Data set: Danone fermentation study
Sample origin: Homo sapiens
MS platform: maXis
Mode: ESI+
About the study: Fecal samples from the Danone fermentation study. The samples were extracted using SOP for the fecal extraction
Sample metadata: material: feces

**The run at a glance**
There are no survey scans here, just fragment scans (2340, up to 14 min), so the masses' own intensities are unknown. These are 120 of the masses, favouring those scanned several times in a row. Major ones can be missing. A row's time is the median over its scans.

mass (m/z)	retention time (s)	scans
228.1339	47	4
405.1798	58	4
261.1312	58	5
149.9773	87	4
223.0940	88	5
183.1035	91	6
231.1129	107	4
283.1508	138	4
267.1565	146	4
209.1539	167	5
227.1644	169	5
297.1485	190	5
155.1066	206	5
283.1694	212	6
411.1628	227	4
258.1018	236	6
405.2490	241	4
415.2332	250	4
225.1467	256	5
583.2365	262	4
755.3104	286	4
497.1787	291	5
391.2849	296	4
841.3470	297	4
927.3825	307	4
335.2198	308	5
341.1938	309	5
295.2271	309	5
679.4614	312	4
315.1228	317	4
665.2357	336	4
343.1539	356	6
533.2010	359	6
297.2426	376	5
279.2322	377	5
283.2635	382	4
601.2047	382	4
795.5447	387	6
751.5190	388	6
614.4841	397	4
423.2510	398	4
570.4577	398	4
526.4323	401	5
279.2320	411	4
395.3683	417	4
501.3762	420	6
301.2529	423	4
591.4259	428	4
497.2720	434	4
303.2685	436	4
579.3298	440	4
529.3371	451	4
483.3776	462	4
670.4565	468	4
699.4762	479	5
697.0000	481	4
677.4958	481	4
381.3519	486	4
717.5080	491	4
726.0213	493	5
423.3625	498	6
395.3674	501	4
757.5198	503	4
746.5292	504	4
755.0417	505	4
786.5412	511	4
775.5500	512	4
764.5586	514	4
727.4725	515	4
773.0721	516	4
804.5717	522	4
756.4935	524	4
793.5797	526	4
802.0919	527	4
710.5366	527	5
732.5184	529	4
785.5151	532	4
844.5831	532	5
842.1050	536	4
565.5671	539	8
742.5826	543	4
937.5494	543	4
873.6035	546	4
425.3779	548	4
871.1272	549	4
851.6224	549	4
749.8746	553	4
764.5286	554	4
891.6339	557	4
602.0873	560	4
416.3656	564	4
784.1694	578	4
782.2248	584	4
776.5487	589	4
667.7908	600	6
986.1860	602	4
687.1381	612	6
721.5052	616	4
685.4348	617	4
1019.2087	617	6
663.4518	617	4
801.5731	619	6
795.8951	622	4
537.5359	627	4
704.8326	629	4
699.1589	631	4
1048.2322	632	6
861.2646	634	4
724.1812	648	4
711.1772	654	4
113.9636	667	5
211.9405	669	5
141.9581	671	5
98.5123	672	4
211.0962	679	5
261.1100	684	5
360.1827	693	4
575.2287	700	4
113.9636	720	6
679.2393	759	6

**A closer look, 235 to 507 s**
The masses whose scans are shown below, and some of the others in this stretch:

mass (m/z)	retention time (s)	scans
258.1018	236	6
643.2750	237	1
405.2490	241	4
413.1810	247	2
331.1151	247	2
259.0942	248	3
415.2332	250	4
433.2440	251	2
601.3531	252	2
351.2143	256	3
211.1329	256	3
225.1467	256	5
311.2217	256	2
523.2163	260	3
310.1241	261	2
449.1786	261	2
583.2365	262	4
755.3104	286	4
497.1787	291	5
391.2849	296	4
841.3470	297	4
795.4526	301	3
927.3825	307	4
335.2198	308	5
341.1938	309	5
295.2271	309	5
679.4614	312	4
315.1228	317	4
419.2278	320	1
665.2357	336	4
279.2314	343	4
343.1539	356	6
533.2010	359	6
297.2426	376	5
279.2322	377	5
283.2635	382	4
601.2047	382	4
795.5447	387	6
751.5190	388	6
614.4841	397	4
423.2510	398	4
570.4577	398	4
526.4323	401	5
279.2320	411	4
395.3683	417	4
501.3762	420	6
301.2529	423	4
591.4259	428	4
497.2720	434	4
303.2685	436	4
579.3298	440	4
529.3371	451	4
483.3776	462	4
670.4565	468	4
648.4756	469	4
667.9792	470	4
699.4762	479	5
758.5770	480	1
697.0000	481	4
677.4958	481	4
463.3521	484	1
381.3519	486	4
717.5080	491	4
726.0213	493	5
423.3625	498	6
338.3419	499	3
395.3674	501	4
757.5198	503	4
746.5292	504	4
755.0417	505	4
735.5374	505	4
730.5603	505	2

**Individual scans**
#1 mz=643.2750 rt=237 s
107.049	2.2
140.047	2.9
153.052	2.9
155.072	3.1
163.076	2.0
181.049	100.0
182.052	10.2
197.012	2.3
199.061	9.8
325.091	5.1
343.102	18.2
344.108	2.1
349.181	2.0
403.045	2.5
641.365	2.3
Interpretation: The ion is C34H43O12+. Confidence 0.97. Class: Tannins.
Peaks: 181.049 C9H9O4+ | 199.061 C9H11O5+ | 325.091 C15H17O8+ | 343.102 C15H19O9+

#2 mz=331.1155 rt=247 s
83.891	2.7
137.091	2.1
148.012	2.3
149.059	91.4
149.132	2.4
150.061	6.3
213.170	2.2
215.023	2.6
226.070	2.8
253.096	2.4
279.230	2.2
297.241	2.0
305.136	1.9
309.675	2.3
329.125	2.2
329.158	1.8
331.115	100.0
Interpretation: C16H20NaO6+; most likely C16H20O6 as [M+Na]+. No structure assigned. A better scan would help confirm this. Confidence 0.71.
Peaks: 149.059 C9H9O2+ loss of C7H11NaO4 | 331.115 C16H20NaO6+ (precursor)

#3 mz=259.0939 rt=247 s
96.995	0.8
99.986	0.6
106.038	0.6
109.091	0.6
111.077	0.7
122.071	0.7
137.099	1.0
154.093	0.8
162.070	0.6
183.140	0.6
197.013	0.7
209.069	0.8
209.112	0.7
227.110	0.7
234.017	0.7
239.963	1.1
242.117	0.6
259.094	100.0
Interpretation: Ion formula probably C13H16NaO4+. A better scan would help confirm this.

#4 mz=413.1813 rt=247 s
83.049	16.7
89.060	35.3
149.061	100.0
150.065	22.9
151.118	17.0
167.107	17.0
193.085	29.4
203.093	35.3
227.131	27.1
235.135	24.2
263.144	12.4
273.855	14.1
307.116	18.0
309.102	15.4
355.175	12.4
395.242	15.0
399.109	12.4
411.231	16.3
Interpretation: Ion formula probably C21H25N4O5+. A better scan would help confirm this. Confidence 0.79.
Peaks: 83.049 C5H7O+ | 151.118 C4H15N4O2+ | 167.107 C10H15O2+ | 203.093 C10H11N4O+ | 227.131 C15H17NO+• | 235.135 C17H17N+• | 263.144 C19H19O+ loss of C2H6N4O4 | 307.116 C14H17N3O5+• | 355.175 C19H23N4O3+ loss of C2H2O2

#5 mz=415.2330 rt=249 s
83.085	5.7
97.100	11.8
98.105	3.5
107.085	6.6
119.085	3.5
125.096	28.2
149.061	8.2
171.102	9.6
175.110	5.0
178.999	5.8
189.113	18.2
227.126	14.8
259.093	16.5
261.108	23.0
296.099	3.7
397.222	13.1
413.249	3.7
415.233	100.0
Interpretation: The ion is C21H35O8+. A better scan would help confirm this. Confidence 0.90.
Peaks: 83.085 C6H11+ | 107.085 C8H11+ | 119.085 C9H11+ | 125.096 C8H13O+ | 171.102 C9H15O3+ | 189.113 C9H17O4+ | 227.126 C12H19O4+ loss of C9H16O4 | 397.222 C21H33O7+ loss of H2O | 415.233 C21H35O8+ (precursor)

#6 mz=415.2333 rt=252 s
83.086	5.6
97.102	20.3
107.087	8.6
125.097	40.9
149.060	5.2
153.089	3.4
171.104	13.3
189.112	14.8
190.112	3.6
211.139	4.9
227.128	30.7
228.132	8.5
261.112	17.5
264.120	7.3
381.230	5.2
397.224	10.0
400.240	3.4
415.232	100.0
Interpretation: Ion formula probably C21H35O8+. Confidence 0.67.
Peaks: 83.086 C6H11+ | 97.102 C7H13+ | 125.097 C8H13O+ | 149.060 C9H9O2+ | 189.112 C9H17O4+ | 227.128 C12H19O4+ loss of C9H16O4 | 397.224 C21H33O7+ loss of H2O | 415.232 C21H35O8+ (precursor)

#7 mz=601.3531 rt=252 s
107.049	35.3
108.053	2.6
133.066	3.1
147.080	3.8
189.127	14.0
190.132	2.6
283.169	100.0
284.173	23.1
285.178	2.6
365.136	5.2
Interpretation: Ion formula probably C38H49O6+. Confidence 0.80.
Peaks: 107.049 C7H7O+ | 189.127 C13H17O+ | 283.169 C19H23O2+

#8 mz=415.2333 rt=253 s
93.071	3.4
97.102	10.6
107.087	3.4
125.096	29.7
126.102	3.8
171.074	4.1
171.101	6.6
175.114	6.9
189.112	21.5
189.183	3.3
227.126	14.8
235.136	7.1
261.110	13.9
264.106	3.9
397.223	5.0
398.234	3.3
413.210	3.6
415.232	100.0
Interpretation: Ion formula probably C22H31N4O4+. Confidence 0.53.
Peaks: 97.102 C7H13+ | 125.096 C8H13O+ | 171.101 C9H15O3+ | 227.126 C10H17N3O3+• | 235.136 C17H17N+• | 261.110 C13H15N3O3+• | 397.223 C22H29N4O3+ loss of H2O | 415.232 C22H31N4O4+ (precursor)

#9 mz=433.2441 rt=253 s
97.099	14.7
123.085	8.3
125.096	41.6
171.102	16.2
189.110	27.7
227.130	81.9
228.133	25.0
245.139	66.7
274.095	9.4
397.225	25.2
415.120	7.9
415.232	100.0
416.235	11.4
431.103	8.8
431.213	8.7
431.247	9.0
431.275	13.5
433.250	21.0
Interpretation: Ion formula probably C21H37O9+.
Peaks: 125.096 C8H13O+ | 171.102 C9H15O3+ | 245.139 C12H21O5+ loss of C9H16O4 | 415.232 C21H35O8+ loss of H2O

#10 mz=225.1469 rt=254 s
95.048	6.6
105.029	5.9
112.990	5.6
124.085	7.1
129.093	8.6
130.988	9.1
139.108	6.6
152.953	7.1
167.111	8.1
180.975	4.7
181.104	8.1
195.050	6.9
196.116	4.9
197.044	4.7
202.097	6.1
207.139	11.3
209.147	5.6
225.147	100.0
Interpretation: Ion formula probably C13H21O3+. May be an in-source fragment.

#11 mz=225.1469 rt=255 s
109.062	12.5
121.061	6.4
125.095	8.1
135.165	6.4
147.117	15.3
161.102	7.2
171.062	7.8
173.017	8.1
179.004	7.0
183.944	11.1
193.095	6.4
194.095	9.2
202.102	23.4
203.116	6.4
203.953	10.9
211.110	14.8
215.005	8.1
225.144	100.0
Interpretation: By mass alone: 147.117 C11H15+. No formula scored well. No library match.

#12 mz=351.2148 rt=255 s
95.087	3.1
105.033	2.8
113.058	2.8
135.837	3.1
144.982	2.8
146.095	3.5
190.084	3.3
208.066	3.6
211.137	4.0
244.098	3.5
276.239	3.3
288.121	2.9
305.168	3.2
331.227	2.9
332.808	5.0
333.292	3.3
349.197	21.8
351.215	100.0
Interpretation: Ion formula probably C20H31O5+. A better scan would help confirm this.

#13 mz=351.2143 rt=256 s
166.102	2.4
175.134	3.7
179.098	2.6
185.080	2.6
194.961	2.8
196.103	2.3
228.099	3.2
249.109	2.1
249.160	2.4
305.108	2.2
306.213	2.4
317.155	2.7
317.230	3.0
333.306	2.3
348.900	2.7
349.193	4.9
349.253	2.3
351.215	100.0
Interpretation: Ion formula probably C20H31O5+. A better scan would help confirm this.

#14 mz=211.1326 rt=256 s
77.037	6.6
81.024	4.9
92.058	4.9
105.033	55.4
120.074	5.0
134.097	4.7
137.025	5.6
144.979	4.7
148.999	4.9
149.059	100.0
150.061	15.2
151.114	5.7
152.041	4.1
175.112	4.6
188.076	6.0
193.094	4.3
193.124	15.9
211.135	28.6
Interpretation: The ion is C12H19O3+. A better scan would help confirm this. Confidence 0.96.
Peaks: 105.033 C7H5O+ | 149.059 C9H9O2+ | 175.112 C12H15O+ loss of 2 H2O | 211.135 C12H19O3+ (precursor)

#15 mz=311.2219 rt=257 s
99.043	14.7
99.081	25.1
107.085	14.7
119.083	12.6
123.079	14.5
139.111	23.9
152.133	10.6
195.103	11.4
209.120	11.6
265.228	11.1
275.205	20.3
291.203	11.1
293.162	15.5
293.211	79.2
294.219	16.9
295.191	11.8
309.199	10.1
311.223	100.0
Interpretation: C18H31O4+; most likely C18H30O4 as [M+H]+. No structure assigned. Confidence 0.82.
Peaks: 99.081 C6H11O+ | 107.085 C8H11+ | 139.111 C9H15O+ loss of C9H16O3 | 293.211 C18H29O3+ loss of H2O | 294.219 C18H30O3+• | 295.191 C17H27O4+ loss of CH4 | 311.223 C18H31O4+ (precursor)

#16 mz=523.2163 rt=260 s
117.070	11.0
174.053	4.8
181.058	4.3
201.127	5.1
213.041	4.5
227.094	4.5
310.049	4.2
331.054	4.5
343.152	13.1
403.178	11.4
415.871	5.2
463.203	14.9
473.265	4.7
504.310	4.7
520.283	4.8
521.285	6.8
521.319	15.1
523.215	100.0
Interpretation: Ion formula probably C24H36NaO11+. A better scan would help confirm this.

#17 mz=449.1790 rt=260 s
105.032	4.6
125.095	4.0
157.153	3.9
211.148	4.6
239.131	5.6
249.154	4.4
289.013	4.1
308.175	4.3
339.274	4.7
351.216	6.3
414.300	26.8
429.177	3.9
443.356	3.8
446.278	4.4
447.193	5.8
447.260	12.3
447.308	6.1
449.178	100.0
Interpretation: Ion formula probably C21H30NaO9+. A better scan would help confirm this.

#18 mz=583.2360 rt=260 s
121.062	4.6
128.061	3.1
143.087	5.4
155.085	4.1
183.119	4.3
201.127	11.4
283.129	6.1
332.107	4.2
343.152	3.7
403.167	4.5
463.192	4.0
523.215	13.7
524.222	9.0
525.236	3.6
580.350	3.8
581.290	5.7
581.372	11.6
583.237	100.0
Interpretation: The ion is C26H40NaO13+.

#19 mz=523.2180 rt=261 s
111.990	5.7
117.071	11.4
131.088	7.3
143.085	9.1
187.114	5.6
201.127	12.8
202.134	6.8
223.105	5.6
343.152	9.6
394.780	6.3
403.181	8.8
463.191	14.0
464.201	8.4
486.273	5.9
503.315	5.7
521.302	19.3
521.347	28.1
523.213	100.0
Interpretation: Ion formula probably C24H36NaO11+. A better scan would help confirm this.

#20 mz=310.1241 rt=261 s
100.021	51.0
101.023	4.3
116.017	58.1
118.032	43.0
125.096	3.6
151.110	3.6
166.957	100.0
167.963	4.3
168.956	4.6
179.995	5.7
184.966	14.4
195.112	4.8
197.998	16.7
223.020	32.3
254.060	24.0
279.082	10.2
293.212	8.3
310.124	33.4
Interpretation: C12H25NO4PS+; most likely C12H24NO4PS as [M+H]+. No structure assigned. Confidence 0.82.
Peaks: 100.021 C4H6NS+ | 116.017 C4H6NOS+ loss of C8H19O3P | 118.032 C4H8NOS+ loss of C8H17O3P | 166.957 C3H4O4PS+ loss of C9H21N | 197.998 C4H9NO4PS+ loss of C8H16 | 254.060 C8H17NO4PS+ loss of C4H8 | 279.082 C11H20O4PS+ loss of CH5N | 310.124 C12H25NO4PS+ (precursor)

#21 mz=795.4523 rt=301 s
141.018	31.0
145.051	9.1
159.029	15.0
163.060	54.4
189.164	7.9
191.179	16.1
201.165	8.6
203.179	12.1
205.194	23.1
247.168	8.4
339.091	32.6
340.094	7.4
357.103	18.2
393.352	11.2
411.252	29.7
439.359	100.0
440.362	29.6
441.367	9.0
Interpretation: Zingibroside R1, CC1(C)CCC2(C(=O)O)CCC3(C)C(=CCC4C5(C)CCC(OC6OC(C(=O)O)C(O)C(O)C6OC6OC(CO)C(O)C(O)C6O)C(C)(C)C5CCC43C)C2C1 or a close isomer (C42H66O14, [M+H]+). Confidence 0.93. Class: Prenol lipids.
Chance of each structure for C42H66O14 [M+H]+: Zingibroside R1, CC1(C)CCC2(C(=O)O)CCC3(C)C(=CCC4C5(C)CCC(OC6OC(C(=O)O)C(O)C(O)C6OC6OC(CO)C(O)C(O)C6O)C(C)(C)C5CCC43C)C2C1, p=35% | CC1(C)CCC2(C(=O)O)CCC3(C)C(=CCC4C5(C)CCC(OC6OC(C(=O)O)C(O)C(OC7OC(CO)C(O)C(O)C7O)C6O)C(C)(C)C5CCC43C)C2C1, p=10% | Calendulaglycoside E, CC1(C)CCC2(C(=O)O)CCC3(C)C(=CCC4C5(C)CCC(OC6OC(C(=O)O)C(OC7OC(CO)C(O)C(O)C7O)C(O)C6O)C(C)(C)C5CCC43C)C2C1, p=8% | CC1CCC2(C(=O)OC3OC(CO)C(O)C(O)C3O)CCC3(C)C(=CCC4C5(C)CCC(OC6OC(C(=O)O)C(O)C(O)C6O)C(C)(C)C5CCC43C)C2C1C, p=6% | other, p=41%
Peaks: 141.018 C6H5O4+ | 159.029 C6H7O5+ | 163.060 C6H11O5+ | 189.164 C14H21+ | 191.179 C14H23+ | 201.165 C15H21+ | 203.179 C15H23+ | 247.168 C16H23O2+ | 339.091 C12H19O11+ | 357.103 C12H21O12+ | 393.352 C29H45+ | 411.252 C26H35O4+ | 439.359 C30H47O2+

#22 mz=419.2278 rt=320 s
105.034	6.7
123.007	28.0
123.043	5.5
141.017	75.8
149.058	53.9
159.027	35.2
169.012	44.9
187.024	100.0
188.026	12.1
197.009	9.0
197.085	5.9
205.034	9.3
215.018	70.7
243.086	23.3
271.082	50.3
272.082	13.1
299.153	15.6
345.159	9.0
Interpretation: C20H35O9+; most likely C20H34O9 as [M+H]+. No structure assigned. Confidence 0.95. Class: Carboxylic acids and derivatives.
Peaks: 123.043 C7H7O2+ | 169.012 C7H5O5+ | 187.024 C7H7O6+ | 197.009 C8H5O6+ | 205.034 C7H9O7+ | 215.018 C8H7O7+ | 243.086 C11H15O6+ loss of C9H20O3

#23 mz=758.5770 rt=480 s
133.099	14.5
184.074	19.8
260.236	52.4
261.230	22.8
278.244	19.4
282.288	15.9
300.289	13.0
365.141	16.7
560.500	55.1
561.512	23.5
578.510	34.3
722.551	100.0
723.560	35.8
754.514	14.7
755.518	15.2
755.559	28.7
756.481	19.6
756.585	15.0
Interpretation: Ion formula probably C42H80NO10+.

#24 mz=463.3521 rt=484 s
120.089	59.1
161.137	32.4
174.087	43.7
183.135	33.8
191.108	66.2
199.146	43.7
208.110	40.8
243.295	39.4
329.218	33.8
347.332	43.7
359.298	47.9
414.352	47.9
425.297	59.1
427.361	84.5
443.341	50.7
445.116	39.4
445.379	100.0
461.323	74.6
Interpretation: Ion formula probably C30H48NaO2+. Another ion of the same compound would help confirm this. Much of the strong signal is not assigned to this ion.

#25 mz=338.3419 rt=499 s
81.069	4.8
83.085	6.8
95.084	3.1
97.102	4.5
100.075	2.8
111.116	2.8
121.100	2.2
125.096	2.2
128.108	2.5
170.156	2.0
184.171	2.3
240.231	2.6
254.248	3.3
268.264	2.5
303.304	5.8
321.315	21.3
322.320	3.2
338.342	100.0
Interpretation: C22H44NO+; most likely C22H43NO as [M+H]+. No structure assigned. Confidence 0.97. Class: Fatty Acyls.
Peaks: 81.069 C6H9+ | 83.085 C6H11+ | 97.102 C7H13+ | 100.075 C5H10NO+ | 121.100 C9H13+ | 125.096 C8H13O+ | 128.108 C7H14NO+ | 254.248 C16H32NO+ loss of C6H12 | 268.264 C17H34NO+ loss of C5H10 | 303.304 C22H39+ loss of H2O + NH3 | 321.315 C22H41O+ loss of NH3 | 338.342 C22H44NO+ (precursor)

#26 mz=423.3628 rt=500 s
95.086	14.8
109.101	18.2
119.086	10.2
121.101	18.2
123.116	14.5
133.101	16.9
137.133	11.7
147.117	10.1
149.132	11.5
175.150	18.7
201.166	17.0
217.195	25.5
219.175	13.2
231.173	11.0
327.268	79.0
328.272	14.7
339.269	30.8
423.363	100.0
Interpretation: Ion formula probably C30H47O+. Confidence 0.88.
Peaks: 95.086 C7H11+ | 109.101 C8H13+ | 119.086 C9H11+ | 121.101 C9H13+ | 123.116 C9H15+ | 133.101 C10H13+ | 137.133 C10H17+ | 147.117 C11H15+ | 149.132 C11H17+ | 217.195 C16H25+ | 219.175 C15H23O+ | 327.268 C23H35O+ loss of C7H12 | 339.269 C24H35O+ loss of C6H12 | 423.363 C30H47O+ (precursor)

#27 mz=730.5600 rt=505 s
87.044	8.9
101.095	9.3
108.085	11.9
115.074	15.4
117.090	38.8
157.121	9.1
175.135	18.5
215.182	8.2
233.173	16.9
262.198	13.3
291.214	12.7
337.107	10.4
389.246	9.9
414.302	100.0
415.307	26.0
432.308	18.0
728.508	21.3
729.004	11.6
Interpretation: Ion formula probably C44H76NO7+. Another ion of the same compound would help confirm this. Confidence 0.50.
Peaks: 87.044 C4H7O2+ | 101.095 C6H13O+ | 117.090 C6H13O2+ | 175.135 C12H17N+• | 233.173 C12H25O4+ | 389.246 C27H33O2+ | 414.302 C26H40NO3+

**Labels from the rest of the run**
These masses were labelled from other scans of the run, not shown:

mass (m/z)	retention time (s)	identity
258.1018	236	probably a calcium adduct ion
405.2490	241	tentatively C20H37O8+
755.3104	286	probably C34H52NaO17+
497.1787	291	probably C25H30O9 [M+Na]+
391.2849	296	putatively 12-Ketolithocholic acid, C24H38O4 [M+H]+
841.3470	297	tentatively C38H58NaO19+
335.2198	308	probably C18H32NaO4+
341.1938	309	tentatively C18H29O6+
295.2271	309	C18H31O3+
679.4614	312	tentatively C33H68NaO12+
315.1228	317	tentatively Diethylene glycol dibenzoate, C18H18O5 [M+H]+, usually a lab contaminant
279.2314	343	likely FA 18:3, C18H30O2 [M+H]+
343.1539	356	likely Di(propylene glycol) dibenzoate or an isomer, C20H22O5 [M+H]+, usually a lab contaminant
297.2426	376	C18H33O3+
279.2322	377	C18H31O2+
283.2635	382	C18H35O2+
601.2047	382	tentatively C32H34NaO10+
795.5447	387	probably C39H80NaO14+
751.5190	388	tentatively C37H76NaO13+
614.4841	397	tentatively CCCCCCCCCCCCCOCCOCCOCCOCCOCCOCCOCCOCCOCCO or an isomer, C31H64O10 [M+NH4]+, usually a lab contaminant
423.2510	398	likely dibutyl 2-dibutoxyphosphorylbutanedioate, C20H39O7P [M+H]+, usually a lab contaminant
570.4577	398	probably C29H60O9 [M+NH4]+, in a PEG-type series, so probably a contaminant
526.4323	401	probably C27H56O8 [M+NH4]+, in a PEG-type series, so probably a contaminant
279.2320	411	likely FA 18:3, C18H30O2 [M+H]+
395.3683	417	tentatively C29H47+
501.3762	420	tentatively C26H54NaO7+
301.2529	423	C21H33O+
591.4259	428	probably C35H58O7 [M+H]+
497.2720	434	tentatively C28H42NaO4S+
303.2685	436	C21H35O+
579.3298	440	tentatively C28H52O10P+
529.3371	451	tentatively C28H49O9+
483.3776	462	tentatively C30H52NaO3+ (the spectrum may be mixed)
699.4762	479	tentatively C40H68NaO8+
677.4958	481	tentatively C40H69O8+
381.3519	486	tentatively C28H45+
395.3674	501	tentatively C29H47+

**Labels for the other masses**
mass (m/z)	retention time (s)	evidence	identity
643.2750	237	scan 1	C34H43O12+
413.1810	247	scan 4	tentatively C21H25N4O5+
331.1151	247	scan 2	probably C16H20O6 [M+Na]+
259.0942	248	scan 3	tentatively C13H16NaO4+
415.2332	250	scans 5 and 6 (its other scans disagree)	probably C21H35O8+
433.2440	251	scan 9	tentatively C21H37O9+
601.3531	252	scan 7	tentatively C38H49O6+
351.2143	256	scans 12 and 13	tentatively C20H31O5+
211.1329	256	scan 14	probably C12H19O3+
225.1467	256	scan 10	tentatively C13H21O3+
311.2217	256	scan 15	probably C18H30O4 [M+H]+
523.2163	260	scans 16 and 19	tentatively C24H36NaO11+
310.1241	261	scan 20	probably C12H24NO4PS [M+H]+
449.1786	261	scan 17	tentatively C21H30NaO9+
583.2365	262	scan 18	probably C26H40NaO13+
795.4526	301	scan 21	Zingibroside R1 or an isomer, C42H66O14 [M+H]+
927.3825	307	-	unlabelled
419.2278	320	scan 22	probably C20H34O9 [M+H]+
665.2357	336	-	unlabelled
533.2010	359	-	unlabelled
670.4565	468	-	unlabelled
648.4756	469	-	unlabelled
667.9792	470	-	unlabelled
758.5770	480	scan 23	tentatively C42H80NO10+
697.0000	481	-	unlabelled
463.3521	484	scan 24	tentatively C30H48NaO2+ (the spectrum may be mixed)
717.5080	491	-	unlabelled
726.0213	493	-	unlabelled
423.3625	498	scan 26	tentatively C30H47O+
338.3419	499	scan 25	probably C22H43NO [M+H]+
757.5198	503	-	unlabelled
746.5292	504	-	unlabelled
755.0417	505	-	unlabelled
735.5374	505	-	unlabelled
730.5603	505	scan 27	tentatively C44H76NO7+